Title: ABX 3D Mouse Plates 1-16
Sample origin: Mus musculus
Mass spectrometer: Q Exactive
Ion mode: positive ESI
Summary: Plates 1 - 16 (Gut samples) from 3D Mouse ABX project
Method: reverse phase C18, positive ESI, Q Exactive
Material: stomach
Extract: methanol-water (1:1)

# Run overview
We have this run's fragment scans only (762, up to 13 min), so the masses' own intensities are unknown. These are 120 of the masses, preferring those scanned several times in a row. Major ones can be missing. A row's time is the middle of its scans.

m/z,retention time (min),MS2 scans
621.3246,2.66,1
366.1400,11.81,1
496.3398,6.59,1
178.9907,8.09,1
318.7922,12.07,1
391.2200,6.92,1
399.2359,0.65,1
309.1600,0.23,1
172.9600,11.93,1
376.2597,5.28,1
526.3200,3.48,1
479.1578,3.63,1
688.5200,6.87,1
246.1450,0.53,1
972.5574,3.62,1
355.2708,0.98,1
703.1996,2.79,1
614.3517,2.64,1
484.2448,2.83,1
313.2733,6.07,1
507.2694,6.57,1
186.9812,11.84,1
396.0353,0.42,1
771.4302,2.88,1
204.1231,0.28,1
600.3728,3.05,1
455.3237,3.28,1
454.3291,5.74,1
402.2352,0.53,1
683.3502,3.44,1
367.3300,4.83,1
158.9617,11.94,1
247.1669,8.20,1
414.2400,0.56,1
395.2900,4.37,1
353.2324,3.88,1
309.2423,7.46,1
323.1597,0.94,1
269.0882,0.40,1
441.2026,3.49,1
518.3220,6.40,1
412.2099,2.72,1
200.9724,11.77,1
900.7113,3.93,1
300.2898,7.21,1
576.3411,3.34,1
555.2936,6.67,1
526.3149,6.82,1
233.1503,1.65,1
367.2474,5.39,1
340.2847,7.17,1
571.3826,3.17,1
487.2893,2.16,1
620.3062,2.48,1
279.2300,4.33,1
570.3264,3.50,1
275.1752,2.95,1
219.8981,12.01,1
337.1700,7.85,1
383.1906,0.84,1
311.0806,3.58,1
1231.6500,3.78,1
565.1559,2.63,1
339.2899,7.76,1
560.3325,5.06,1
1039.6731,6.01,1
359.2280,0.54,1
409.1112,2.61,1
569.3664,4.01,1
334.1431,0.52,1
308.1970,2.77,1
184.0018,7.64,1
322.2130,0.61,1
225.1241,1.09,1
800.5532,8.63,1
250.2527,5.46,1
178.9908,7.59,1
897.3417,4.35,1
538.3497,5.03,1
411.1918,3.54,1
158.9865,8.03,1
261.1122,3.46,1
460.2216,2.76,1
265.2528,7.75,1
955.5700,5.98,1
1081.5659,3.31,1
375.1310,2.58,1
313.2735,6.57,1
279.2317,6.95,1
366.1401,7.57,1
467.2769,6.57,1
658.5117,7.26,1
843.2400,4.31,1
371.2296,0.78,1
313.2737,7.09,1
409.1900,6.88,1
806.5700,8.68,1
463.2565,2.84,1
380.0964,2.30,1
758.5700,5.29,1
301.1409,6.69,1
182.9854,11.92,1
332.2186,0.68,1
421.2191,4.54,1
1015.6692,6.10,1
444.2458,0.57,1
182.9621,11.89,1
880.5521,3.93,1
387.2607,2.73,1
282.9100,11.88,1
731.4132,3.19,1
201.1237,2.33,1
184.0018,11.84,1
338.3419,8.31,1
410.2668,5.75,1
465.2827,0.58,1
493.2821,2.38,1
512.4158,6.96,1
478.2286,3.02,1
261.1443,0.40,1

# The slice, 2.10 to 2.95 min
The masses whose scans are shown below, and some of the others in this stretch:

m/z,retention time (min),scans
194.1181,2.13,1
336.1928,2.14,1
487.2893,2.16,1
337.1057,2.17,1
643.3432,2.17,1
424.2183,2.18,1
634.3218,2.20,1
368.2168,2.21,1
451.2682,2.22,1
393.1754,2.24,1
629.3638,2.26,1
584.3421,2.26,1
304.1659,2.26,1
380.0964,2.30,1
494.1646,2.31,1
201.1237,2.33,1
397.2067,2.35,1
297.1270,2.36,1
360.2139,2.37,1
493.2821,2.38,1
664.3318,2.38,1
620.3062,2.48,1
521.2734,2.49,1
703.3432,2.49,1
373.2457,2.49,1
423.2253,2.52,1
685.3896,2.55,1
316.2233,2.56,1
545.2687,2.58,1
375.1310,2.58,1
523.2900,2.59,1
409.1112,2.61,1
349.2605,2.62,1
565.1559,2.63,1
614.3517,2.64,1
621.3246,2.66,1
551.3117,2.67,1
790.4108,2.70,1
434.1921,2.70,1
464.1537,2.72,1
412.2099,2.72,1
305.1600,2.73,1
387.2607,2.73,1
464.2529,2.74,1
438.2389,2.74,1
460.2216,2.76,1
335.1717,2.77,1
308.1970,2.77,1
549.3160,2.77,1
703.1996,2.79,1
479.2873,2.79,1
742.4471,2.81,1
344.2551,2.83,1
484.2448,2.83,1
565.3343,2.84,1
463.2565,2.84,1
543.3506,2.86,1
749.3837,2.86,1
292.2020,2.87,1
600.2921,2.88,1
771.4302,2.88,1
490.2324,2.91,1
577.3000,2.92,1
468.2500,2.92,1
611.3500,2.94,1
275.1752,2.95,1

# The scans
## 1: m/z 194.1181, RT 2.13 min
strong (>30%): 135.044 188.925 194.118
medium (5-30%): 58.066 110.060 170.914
Tentatively (4-carboxyphenyl)methyl-trimethylazanium, C[N+](C)(C)Cc1ccc(C(=O)O)cc1 or a related isomer (C11H16NO2, [M]+). Estimated probability 0.51. Class: Benzene and substituted derivatives.
Structure candidates for C11H16NO2 [M]+, most likely first:
- (4-carboxyphenyl)methyl-trimethylazanium, C[N+](C)(C)Cc1ccc(C(=O)O)cc1 43%
- (3-carboxyphenyl)methyl-trimethylazanium, C[N+](C)(C)Cc1cccc(C(=O)O)c1 3%
- none of these 54%
Annotated peaks:
- 58.066 = C3H8N+ loss of C8H8O2
- 110.060 = C6H8NO+ loss of C5H8O
- 135.044 = C8H7O2+ loss of C3H9N
- 194.118 = C11H16NO2+ precursor

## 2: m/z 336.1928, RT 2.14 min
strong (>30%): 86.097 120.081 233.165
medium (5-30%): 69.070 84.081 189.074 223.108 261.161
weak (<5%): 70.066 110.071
Tentatively Leu-Phe-Gly, CC(C)CC(N)C(=O)NC(Cc1ccccc1)C(=O)NCC(=O)O or a related isomer (C17H25N3O4, [M+H]+). Estimated probability 0.52. Class: Polypeptides.
Structure candidates for C17H25N3O4 [M+H]+, most likely first:
- Leu-Phe-Gly, CC(C)CC(N)C(=O)NC(Cc1ccccc1)C(=O)NCC(=O)O 38%
- Ile-Phe-Gly, CCC(C)C(N)C(=O)NC(Cc1ccccc1)C(=O)NCC(=O)O 7%
- none of these 55%
Annotated peaks:
- 69.070 = C5H9+
- 70.066 = C4H8N+
- 84.081 = C5H10N+
- 86.097 = C5H12N+
- 110.071 = C5H8N3+
- 120.081 = C8H10N+
- 223.108 = C11H15N2O3+ loss of C6H11NO
- 233.165 = C14H21N2O+ loss of C3H5NO3
- 261.161 = C15H21N2O2+ loss of C2H5NO2

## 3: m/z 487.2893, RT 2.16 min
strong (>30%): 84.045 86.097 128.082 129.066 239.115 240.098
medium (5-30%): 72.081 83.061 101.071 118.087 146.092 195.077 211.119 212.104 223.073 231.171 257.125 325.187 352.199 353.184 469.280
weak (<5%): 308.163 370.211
Ion C21H39N6O7+, likely [M+H]+ of C21H38N6O7; structure open. Estimated probability 0.89. Class: Polypeptides.
Structure candidates for C21H38N6O7 [M+H]+, most likely first:
- CC(C)CC(NC(=O)C(CCC(N)=O)NC(=O)C(N)CCC(N)=O)C(=O)NC(C(=O)O)C(C)C (in silico) 12%
- none of these 88%
Annotated peaks:
- 72.081 = C4H10N+
- 83.061 = C4H7N2+
- 84.045 = C4H6NO+
- 86.097 = C5H12N+
- 101.071 = C4H9N2O+
- 118.087 = C5H12NO2+
- 128.082 = C5H10N3O+
- 129.066 = C5H9N2O2+
- 146.092 = C5H12N3O2+
- 195.077 = C9H11N2O3+
- 212.104 = C9H14N3O3+
- 231.171 = C11H23N2O3+
- 239.115 = C10H15N4O3+
- 240.098 = C10H14N3O4+
- 257.125 = C10H17N4O4+
- 325.187 = C15H25N4O4+ loss of C6H14N2O3
- 352.199 = C16H26N5O4+ loss of C5H13NO3
- 469.280 = C21H37N6O6+ loss of H2O

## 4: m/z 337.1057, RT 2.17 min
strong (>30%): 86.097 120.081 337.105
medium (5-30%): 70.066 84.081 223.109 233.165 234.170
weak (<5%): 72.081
Low-mass fragments fit 120.081 C8H10N+, 86.097 C5H12N+, 84.081 C5H10N+, 70.066 C4H8N+. Tentative formulas, best first: C12H21N2O7S+ 0.09.

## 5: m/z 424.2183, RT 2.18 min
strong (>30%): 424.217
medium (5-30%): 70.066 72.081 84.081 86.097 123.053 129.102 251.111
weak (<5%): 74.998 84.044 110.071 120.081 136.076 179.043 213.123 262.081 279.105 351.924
Ion formula probably C17H31N5NaO6+. This ion alone may not settle the call. Estimated probability 0.73.
Annotated peaks:
- 70.066 = C4H8N+
- 72.081 = C4H10N+
- 84.044 = C4H6NO+
- 84.081 = C5H10N+
- 86.097 = C5H12N+
- 110.071 = C5H8N3+
- 120.081 = C8H10N+
- 123.053 = C4H8N2NaO+
- 129.102 = C6H13N2O+
- 136.076 = C8H10NO+
- 179.043 = C6H8N2NaO3+
- 213.123 = C10H17N2O3+
- 251.111 = C9H16N4NaO3+ loss of C8H15NO3
- 262.081 = C10H13N3NaO4+ loss of C7H18N2O2
- 424.217 = C17H31N5NaO6+ precursor

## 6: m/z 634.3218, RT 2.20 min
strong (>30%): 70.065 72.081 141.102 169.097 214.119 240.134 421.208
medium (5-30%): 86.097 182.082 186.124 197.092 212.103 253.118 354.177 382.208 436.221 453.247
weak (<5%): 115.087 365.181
Ion C29H44N7O9+, likely [M+H]+ of C29H43N7O9; structure open. Estimated probability 0.89. Class: Polypeptides.
Structure candidates for C29H43N7O9 [M+H]+, most likely first:
- CC(NC(=O)C(C)NC(=O)C1CCCN1C(=O)C(CC(N)=O)NC(=O)C(N)C(C)C)C(=O)NC(Cc1ccc(O)cc1)C(=O)O (in silico) 17%
- none of these 83%
Annotated peaks:
- 70.065 = C4H8N+
- 72.081 = C4H10N+
- 86.097 = C5H12N+
- 115.087 = C5H11N2O+
- 141.102 = C7H13N2O+
- 169.097 = C8H13N2O2+
- 182.082 = C9H12NO3+
- 186.124 = C8H16N3O2+
- 197.092 = C9H13N2O3+
- 212.103 = C9H14N3O3+
- 214.119 = C9H16N3O3+
- 240.134 = C11H18N3O3+
- 253.118 = C12H17N2O4+
- 421.208 = C20H29N4O6+
- 436.221 = C20H30N5O6+ loss of C9H14N2O3

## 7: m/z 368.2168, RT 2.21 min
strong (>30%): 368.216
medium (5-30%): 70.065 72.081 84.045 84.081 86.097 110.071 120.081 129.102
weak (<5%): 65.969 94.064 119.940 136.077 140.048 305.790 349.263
Low-mass fragments fit 136.077 C8H10NO+, 120.081 C8H10N+, 110.071 C5H8N3+, 86.097 C5H12N+, 84.081 C5H10N+, 84.045 C4H6NO+, 72.081 C4H10N+, 70.065 C4H8N+.

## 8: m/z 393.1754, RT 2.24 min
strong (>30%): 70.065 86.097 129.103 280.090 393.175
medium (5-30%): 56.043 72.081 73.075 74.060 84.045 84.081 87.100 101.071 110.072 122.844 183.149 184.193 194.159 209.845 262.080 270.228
Low-mass fragments fit 129.103 C6H13N2O+, 101.071 C4H9N2O+, 86.097 C5H12N+, 84.081 C5H10N+, 84.045 C4H6NO+, 74.060 C3H8NO+, 72.081 C4H10N+, 70.065 C4H8N+.

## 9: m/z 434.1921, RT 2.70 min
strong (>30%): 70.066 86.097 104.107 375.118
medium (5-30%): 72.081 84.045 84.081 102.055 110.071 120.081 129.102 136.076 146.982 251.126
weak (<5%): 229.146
Tentatively the lipid LPC 9:1;O (C17H34NO8P, [M+Na]+). Estimated probability 0.92.
Annotated peaks:
- 70.066 = C4H8N+
- 72.081 = C4H10N+
- 84.045 = C4H6NO+
- 84.081 = C5H10N+
- 86.097 = C5H12N+
- 102.055 = C4H8NO2+
- 104.107 = C5H14NO+
- 120.081 = C8H10N+
- 136.076 = C8H10NO+
- 146.982 = C2H5NaO4P+
- 251.126 = C12H20NaO4+ loss of C5H14NO4P
- 375.118 = C14H25NaO8P+ loss of C3H9N

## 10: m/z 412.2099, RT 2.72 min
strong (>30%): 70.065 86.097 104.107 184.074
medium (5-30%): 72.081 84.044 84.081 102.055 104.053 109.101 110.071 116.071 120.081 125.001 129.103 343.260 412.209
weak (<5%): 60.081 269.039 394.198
Appears at about the same time as scan 9, and the two masses fit one molecule, C17H34NO8P, as [M+Na]+ there and [M+H]+ here. So this ion is probably C17H35NO8P+.
Annotated peaks:
- 60.081 = C3H10N+
- 70.065 = C4H8N+
- 72.081 = C4H10N+
- 84.044 = C4H6NO+
- 84.081 = C5H10N+
- 86.097 = C5H12N+
- 102.055 = C4H8NO2+
- 104.107 = C5H14NO+
- 109.101 = C8H13+
- 116.071 = C5H10NO2+
- 120.081 = C8H10N+
- 125.001 = C2H6O4P+
- 184.074 = C5H15NO4P+
- 394.198 = C17H33NO7P+ loss of H2O
- 412.209 = C17H35NO8P+ precursor

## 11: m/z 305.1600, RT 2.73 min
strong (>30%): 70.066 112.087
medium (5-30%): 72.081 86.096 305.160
Ion formula probably C15H21N4O3+. Estimated probability 0.54.
Structure candidates for C15H20N4O3 [M+H]+, most likely first:
- COc1cc(C=CC(=O)NC2CCCN2C(=N)N)ccc1O (in silico) 13%
- none of these 87%
Annotated peaks:
- 70.066 = C4H8N+
- 72.081 = C4H10N+
- 86.096 = C5H12N+
- 112.087 = C5H10N3+ loss of C10H11NO3
- 305.160 = C15H21N4O3+ precursor

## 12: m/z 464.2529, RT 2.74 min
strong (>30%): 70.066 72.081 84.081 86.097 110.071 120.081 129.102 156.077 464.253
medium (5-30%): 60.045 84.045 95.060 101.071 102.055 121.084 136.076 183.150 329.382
Ion C25H35N3NaO4+, likely [M+Na]+ of C25H35N3O4; structure open. This ion alone may not settle the call. Estimated probability 0.73.
Annotated peaks:
- 60.045 = C2H6NO+
- 70.066 = C4H8N+
- 72.081 = C4H10N+
- 84.045 = C4H6NO+
- 84.081 = C5H10N+
- 86.097 = C5H12N+
- 95.060 = C5H7N2+
- 101.071 = C4H9N2O+
- 102.055 = C4H8NO2+
- 110.071 = C5H8N3+
- 120.081 = C8H10N+
- 129.102 = C6H13N2O+
- 136.076 = C8H10NO+
- 156.077 = C6H10N3O2+
- 183.150 = C10H19N2O+
- 464.253 = C25H35N3NaO4+ precursor

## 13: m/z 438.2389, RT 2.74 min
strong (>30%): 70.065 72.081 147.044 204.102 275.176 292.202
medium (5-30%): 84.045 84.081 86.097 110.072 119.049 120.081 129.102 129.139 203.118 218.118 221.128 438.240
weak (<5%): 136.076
C25H31N3O4, [M+H]+: Dicoumaroyl Spermidine or an isomer (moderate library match). O=C(C=Cc1ccc(O)cc1)NCCCCNCCCNC(=O)C=Cc1ccc(O)cc1. Class: Benzene and substituted derivatives.
Annotated peaks:
- 72.081 = C4H10N+
- 119.049 = C8H7O+
- 129.139 = C7H17N2+
- 147.044 = C9H7O2+
- 203.118 = C12H15N2O+
- 204.102 = C12H14NO2+
- 221.128 = C12H17N2O2+
- 275.176 = C16H23N2O2+ loss of C9H9NO2
- 292.202 = C16H26N3O2+ loss of C9H6O2
- 438.240 = C25H32N3O4+ precursor

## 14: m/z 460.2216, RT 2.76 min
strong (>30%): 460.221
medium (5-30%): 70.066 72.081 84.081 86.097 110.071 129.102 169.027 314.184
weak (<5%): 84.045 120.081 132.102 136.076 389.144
Appears at about the same time as scan 13, and together they fit one molecule, C25H31N3O4, as [M+H]+ there and [M+Na]+ here. So this ion is probably C25H31N3NaO4+.
Structure candidates for C25H31N3O4 [M+Na]+, most likely first:
- Dicoumaroyl Spermidine, O=C(C=Cc1ccc(O)cc1)NCCCCNCCCNC(=O)C=Cc1ccc(O)cc1 14%
- O=C1CC(c2ccc(O)cc2)NCCCN(C(=O)C=Cc2ccc(O)cc2)CCCCN1 13%
- Lunarine, O=C1CCC23C=CC(=O)NCCCCNCCCNC(=O)C=Cc4ccc(c2c4)OC3C1 8%
- none of these 65%
Annotated peaks:
- 70.066 = C4H8N+
- 72.081 = C4H10N+
- 84.045 = C4H6NO+
- 84.081 = C5H10N+
- 86.097 = C5H12N+
- 110.071 = C5H8N3+
- 120.081 = C8H10N+
- 129.102 = C6H13N2O+
- 132.102 = C6H14NO2+
- 136.076 = C8H10NO+
- 169.027 = C9H6NaO2+
- 314.184 = C16H25N3NaO2+ loss of C9H6O2
- 460.221 = C25H31N3NaO4+ precursor

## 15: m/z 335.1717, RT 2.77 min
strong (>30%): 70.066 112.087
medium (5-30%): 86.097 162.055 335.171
Ion formula probably C16H23N4O4+. Estimated probability 0.66.
Annotated peaks:
- 70.066 = C4H8N+
- 86.097 = C5H12N+
- 112.087 = C5H10N3+
- 162.055 = C9H8NO2+ loss of C7H15N3O2
- 335.171 = C16H23N4O4+ precursor

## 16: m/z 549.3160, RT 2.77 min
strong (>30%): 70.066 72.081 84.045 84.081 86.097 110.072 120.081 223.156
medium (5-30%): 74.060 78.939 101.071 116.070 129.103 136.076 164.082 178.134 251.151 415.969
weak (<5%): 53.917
Low-mass fragments fit 136.076 C8H10NO+, 129.103 C6H13N2O+, 120.081 C8H10N+, 116.070 C5H10NO2+, 110.072 C5H8N3+, 101.071 C4H9N2O+, 86.097 C5H12N+, 84.081 C5H10N+, 84.045 C4H6NO+, 74.060 C3H8NO+, 72.081 C4H10N+, 70.066 C4H8N+.

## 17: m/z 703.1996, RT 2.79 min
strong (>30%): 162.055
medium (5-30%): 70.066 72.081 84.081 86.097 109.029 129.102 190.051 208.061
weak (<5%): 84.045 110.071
Low-mass fragments fit 129.102 C6H13N2O+, 109.029 C6H5O2+, 86.097 C5H12N+, 84.081 C5H10N+, 72.081 C4H10N+, 70.066 C4H8N+. Tentative formulas, best first: C32H35N2O16+ 0.25.

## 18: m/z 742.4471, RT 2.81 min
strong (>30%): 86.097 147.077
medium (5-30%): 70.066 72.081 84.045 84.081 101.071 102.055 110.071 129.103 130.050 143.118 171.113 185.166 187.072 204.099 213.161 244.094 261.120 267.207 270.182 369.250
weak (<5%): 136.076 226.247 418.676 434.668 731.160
Ion formula probably C38H60N7O8+. A better scan would help confirm this. Estimated probability 0.71.
Annotated peaks:
- 70.066 = C4H8N+
- 72.081 = C4H10N+
- 84.045 = C4H6NO+
- 84.081 = C5H10N+
- 86.097 = C5H12N+
- 101.071 = C4H9N2O+
- 102.055 = C4H8NO2+
- 110.071 = C5H8N3+
- 129.103 = C6H13N2O+
- 130.050 = C5H8NO3+
- 136.076 = C8H10NO+
- 143.118 = C7H15N2O+
- 147.077 = C5H11N2O3+
- 171.113 = C8H15N2O2+
- 185.166 = C10H21N2O+
- 213.161 = C11H21N2O2+
- 261.120 = C9H17N4O5+
- 267.207 = C15H27N2O2+
- 270.182 = C13H24N3O3+

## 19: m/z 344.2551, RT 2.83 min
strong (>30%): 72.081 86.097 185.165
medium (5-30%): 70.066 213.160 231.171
Ion C17H34N3O4+, likely [M+H]+ of C17H33N3O4; structure open. Estimated probability 0.99. Class: Polypeptides.
Structure candidates for C17H33N3O4 [M+H]+, most likely first:
- Val-Ile-Ile, CCC(C)C(NC(=O)C(NC(=O)C(N)C(C)C)C(C)CC)C(=O)O 6%
- Val-Ile-Leu, CCC(C)C(NC(=O)C(N)C(C)C)C(=O)NC(CC(C)C)C(=O)O 4%
- Val-Leu-Ile, CCC(C)C(NC(=O)C(CC(C)C)NC(=O)C(N)C(C)C)C(=O)O 3%
- none of these 87%
Annotated peaks:
- 70.066 = C4H8N+
- 72.081 = C4H10N+
- 86.097 = C5H12N+
- 185.165 = C10H21N2O+ loss of C7H13NO3
- 213.160 = C11H21N2O2+ loss of C6H13NO2
- 231.171 = C11H23N2O3+ loss of C6H11NO

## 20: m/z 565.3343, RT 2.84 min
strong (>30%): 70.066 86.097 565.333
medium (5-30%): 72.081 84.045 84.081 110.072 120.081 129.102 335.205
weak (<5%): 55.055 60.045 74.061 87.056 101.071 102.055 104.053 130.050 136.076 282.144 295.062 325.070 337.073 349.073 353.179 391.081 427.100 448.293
Ion C25H46N6NaO7+, likely [M+Na]+ of C25H46N6O7; structure open. Estimated probability 0.81. Class: Carboxylic acids and derivatives. This ion alone may not settle the call.
Annotated peaks:
- 55.055 = C4H7+
- 60.045 = C2H6NO+
- 70.066 = C4H8N+
- 72.081 = C4H10N+
- 74.061 = C3H8NO+
- 84.045 = C4H6NO+
- 84.081 = C5H10N+
- 86.097 = C5H12N+
- 87.056 = C3H7N2O+
- 101.071 = C4H9N2O+
- 102.055 = C4H8NO2+
- 110.072 = C5H8N3+
- 120.081 = C8H10N+
- 129.102 = C6H13N2O+
- 130.050 = C5H8NO3+
- 136.076 = C8H10NO+
- 565.333 = C25H46N6NaO7+ precursor

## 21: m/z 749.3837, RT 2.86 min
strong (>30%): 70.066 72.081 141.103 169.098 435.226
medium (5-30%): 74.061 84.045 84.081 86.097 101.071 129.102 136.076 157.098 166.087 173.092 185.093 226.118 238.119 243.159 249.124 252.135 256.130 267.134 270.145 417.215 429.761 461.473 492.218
Ion C34H53N8O11+, likely [M+H]+ of C34H52N8O11; structure open. Estimated probability 0.88. Class: Polypeptides.
Annotated peaks:
- 70.066 = C4H8N+
- 72.081 = C4H10N+
- 74.061 = C3H8NO+
- 84.045 = C4H6NO+
- 84.081 = C5H10N+
- 86.097 = C5H12N+
- 101.071 = C4H9N2O+
- 129.102 = C6H13N2O+
- 136.076 = C8H10NO+
- 141.103 = C7H13N2O+
- 157.098 = C7H13N2O2+
- 166.087 = C9H12NO2+
- 169.098 = C8H13N2O2+
- 173.092 = C7H13N2O3+
- 185.093 = C8H13N2O3+
- 226.118 = C10H16N3O3+
- 238.119 = C11H16N3O3+
- 243.159 = C13H23O4+
- 249.124 = C13H17N2O3+
- 252.135 = C12H18N3O3+
- 267.134 = C13H19N2O4+
- 270.145 = C12H20N3O4+

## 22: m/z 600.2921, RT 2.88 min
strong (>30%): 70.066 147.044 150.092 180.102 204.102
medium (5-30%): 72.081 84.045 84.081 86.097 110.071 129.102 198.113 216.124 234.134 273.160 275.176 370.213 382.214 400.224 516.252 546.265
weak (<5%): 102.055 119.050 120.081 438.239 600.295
Ion C31H42N3O9+, likely [M+H]+ of C31H41N3O9; structure open. Estimated probability 0.86.
Annotated peaks:
- 70.066 = C4H8N+
- 72.081 = C4H10N+
- 84.045 = C4H6NO+
- 84.081 = C5H10N+
- 86.097 = C5H12N+
- 102.055 = C4H8NO2+
- 110.071 = C5H8N3+
- 119.050 = C8H7O+
- 120.081 = C8H10N+
- 129.102 = C6H13N2O+
- 147.044 = C9H7O2+
- 150.092 = C9H12NO+
- 180.102 = C10H14NO2+
- 198.113 = C10H16NO3+
- 204.102 = C12H14NO2+
- 216.124 = C10H18NO4+
- 234.134 = C10H20NO5+
- 273.160 = C16H21N2O2+
- 275.176 = C16H23N2O2+
- 370.213 = C21H28N3O3+
- 382.214 = C22H28N3O3+
- 400.224 = C22H30N3O4+
- 438.239 = C25H32N3O4+ loss of C6H10O5
- 516.252 = C30H34N3O5+
- 600.295 = C31H42N3O9+ precursor

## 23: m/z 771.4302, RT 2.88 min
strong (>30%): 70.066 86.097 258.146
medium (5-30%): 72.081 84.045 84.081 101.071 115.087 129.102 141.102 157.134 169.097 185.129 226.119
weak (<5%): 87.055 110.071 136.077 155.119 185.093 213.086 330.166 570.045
Low-mass fragments fit 157.134 C8H17N2O+, 129.102 C6H13N2O+, 115.087 C5H11N2O+, 101.071 C4H9N2O+, 86.097 C5H12N+, 84.081 C5H10N+, 84.045 C4H6NO+, 72.081 C4H10N+, 70.066 C4H8N+.

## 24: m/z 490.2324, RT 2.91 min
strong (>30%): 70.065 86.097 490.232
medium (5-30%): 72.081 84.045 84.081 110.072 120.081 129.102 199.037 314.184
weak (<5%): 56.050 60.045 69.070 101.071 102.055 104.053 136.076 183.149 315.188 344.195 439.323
Tentatively COc1cc(C=CC(=O)N(CCCCN)CCCNC(=O)C=Cc2ccc(O)cc2)ccc1O or a related isomer (C26H33N3O5, [M+Na]+). This ion alone may not settle the call. Estimated probability 0.51.
Annotated peaks:
- 56.050 = C3H6N+
- 60.045 = C2H6NO+
- 69.070 = C5H9+
- 70.065 = C4H8N+
- 72.081 = C4H10N+
- 84.045 = C4H6NO+
- 84.081 = C5H10N+
- 86.097 = C5H12N+
- 101.071 = C4H9N2O+
- 102.055 = C4H8NO2+
- 110.072 = C5H8N3+
- 120.081 = C8H10N+
- 129.102 = C6H13N2O+
- 136.076 = C8H10NO+
- 183.149 = C10H19N2O+
- 199.037 = C10H8NaO3+
- 314.184 = C16H25N3NaO2+ loss of C10H8O3
- 344.195 = C17H27N3NaO3+ loss of C9H6O2
- 490.232 = C26H33N3NaO5+ precursor

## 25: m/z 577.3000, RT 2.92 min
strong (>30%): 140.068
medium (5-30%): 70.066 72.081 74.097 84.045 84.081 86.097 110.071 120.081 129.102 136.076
Ion formula probably C27H41N6O8+. This ion alone may not settle the call.

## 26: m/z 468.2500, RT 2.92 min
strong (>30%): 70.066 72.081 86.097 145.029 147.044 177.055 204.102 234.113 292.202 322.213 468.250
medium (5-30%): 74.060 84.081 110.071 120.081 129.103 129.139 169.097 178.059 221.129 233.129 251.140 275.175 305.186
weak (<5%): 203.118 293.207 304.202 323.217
Appears at about the same time as scan 24, and together they fit one molecule, C26H33N3O5, as [M+Na]+ there and [M+H]+ here. Going by this scan only: Tentatively COc1cc(C=CC(=O)NCCCCNCCCNC(=O)C=Cc2ccc(O)cc2)ccc1O or a related isomer (C26H33N3O5, [M+H]+). Estimated probability 0.52.
Structure candidates for C26H33N3O5 [M+H]+, most likely first:
- COc1cc(C=CC(=O)NCCCCNCCCNC(=O)C=Cc2ccc(O)cc2)ccc1O 4%
- COc1cc(C=CC(=O)NCCCN(CCCCN)C(=O)C=Cc2ccc(O)cc2)ccc1O 4%
- COc1cc(C=CC(=O)NCCCNCCCCNC(=O)C=Cc2ccc(O)cc2)ccc1O 3%
- COc1cc(C=CC(=O)N(CCCCN)CCCNC(=O)C=Cc2ccc(O)cc2)ccc1O 3%
- none of these 86%
Annotated peaks:
- 70.066 = C4H8N+
- 72.081 = C4H10N+
- 74.060 = C3H8NO+
- 84.081 = C5H10N+
- 86.097 = C5H12N+
- 110.071 = C5H8N3+
- 120.081 = C8H10N+
- 129.103 = C6H13N2O+
- 129.139 = C7H17N2+
- 145.029 = C9H5O2+
- 147.044 = C9H7O2+
- 169.097 = C8H13N2O2+
- 177.055 = C10H9O3+
- 203.118 = C12H15N2O+
- 204.102 = C12H14NO2+
- 221.129 = C12H17N2O2+
- 233.129 = C13H17N2O2+
- 234.113 = C13H16NO3+
- 251.140 = C13H19N2O3+
- 275.175 = C16H23N2O2+ loss of C10H11NO3
- 292.202 = C16H26N3O2+ loss of C10H8O3
- 304.202 = C17H26N3O2+ loss of C9H8O3
- 305.186 = C17H25N2O3+ loss of C9H9NO2
- 322.213 = C17H28N3O3+ loss of C9H6O2
- 468.250 = C26H34N3O5+ precursor

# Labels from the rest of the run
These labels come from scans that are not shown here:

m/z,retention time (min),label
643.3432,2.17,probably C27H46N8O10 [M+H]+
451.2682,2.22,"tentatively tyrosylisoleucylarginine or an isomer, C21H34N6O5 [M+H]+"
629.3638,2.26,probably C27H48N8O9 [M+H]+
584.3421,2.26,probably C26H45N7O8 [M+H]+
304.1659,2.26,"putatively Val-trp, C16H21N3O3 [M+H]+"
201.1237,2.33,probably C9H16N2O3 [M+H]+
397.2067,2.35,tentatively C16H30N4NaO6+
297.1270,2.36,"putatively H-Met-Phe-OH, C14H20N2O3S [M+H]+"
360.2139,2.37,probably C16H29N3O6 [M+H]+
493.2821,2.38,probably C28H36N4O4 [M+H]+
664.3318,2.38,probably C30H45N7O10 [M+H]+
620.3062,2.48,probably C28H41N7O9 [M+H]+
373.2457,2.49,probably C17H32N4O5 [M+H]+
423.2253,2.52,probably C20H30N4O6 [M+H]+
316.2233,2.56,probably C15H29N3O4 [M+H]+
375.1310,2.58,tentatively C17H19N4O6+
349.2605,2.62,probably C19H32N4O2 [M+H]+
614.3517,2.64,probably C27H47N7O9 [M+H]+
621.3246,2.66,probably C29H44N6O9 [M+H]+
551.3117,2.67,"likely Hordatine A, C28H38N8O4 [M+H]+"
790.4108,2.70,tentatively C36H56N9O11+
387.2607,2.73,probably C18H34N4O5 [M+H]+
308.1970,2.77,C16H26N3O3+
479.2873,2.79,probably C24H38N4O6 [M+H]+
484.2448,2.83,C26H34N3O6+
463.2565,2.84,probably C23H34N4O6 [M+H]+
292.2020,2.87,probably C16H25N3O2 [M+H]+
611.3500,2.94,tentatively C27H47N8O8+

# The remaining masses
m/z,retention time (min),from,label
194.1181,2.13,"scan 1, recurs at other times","tentatively (4-carboxyphenyl)methyl-trimethylazanium or an isomer, C11H16NO2 [M]+, usually a lab contaminant (perhaps background, or a peak's tail)"
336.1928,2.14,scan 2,"tentatively Leu-Phe-Gly or an isomer, C17H25N3O4 [M+H]+"
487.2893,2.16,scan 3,probably C21H38N6O7 [M+H]+
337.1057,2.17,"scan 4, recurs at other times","not assigned (perhaps background, or a peak's tail)"
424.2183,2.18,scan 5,tentatively C17H31N5NaO6+
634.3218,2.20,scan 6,probably C29H43N7O9 [M+H]+
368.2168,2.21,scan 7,not assigned
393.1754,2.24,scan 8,not assigned
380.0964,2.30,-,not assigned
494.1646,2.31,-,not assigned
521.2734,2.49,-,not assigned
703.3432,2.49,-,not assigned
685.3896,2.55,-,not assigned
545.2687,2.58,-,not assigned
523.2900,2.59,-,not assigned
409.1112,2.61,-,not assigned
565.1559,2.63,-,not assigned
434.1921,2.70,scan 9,"tentatively LPC 9:1;O, C17H34NO8P [M+Na]+"
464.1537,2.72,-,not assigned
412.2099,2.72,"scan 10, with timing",probably [M+H]+ of the molecule that gives 434.1921 (tentatively LPC 9:1;O)
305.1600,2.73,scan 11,tentatively C15H21N4O3+
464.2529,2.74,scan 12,probably C25H35N3O4 [M+Na]+
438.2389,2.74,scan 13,"tentatively Dicoumaroyl Spermidine or an isomer, C25H31N3O4 [M+H]+"
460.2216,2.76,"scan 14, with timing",probably [M+Na]+ of the molecule that gives 438.2389 (tentatively Dicoumaroyl Spermidine or an isomer)
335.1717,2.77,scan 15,tentatively C16H23N4O4+
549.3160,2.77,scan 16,not assigned
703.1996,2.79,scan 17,not assigned
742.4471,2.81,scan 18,tentatively C38H60N7O8+
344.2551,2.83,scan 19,probably C17H33N3O4 [M+H]+
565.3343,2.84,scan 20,probably C25H46N6O7 [M+Na]+
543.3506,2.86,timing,probably [M+H]+ of the molecule that gives 565.3343 (C25H46N6O7)
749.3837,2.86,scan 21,probably C34H52N8O11 [M+H]+
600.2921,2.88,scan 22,probably C31H41N3O9 [M+H]+
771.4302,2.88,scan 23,not assigned
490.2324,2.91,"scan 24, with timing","tentatively COc1cc(C=CC(=O)N(CCCCN)CCCNC(=O)C=Cc2ccc(O)cc2)ccc1O or an isomer, C26H33N3O5 [M+Na]+, though it may just be [M+Na]+ of the molecule that gives 468.2500 (C26H33N3O5)"
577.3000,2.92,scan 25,tentatively C27H41N6O8+
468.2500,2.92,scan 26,"tentatively COc1cc(C=CC(=O)NCCCCNCCCNC(=O)C=Cc2ccc(O)cc2)ccc1O or an isomer, C26H33N3O5 [M+H]+"
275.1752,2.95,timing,probably [M+H-NH3]+ of the molecule that gives 292.2020 (C16H25N3O2)

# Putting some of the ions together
- At 2.70 min, 2 masses probably come from one molecule, tentatively LPC 9:1;O (C17H34NO8P): 434.1921 [M+Na]+ and 412.2099 [M+H]+.
- At 2.74 min, 2 masses probably come from one molecule, tentatively Dicoumaroyl Spermidine or an isomer (C25H31N3O4): 438.2389 [M+H]+ and 460.2216 [M+Na]+.
- At 2.84 min, 2 masses probably come from one molecule, C25H46N6O7: 565.3343 [M+Na]+ and 543.3506 [M+H]+.
- At 2.87 min, 2 masses probably come from one molecule, C16H25N3O2: 292.2020 [M+H]+ and 275.1752 [M+H-NH3]+.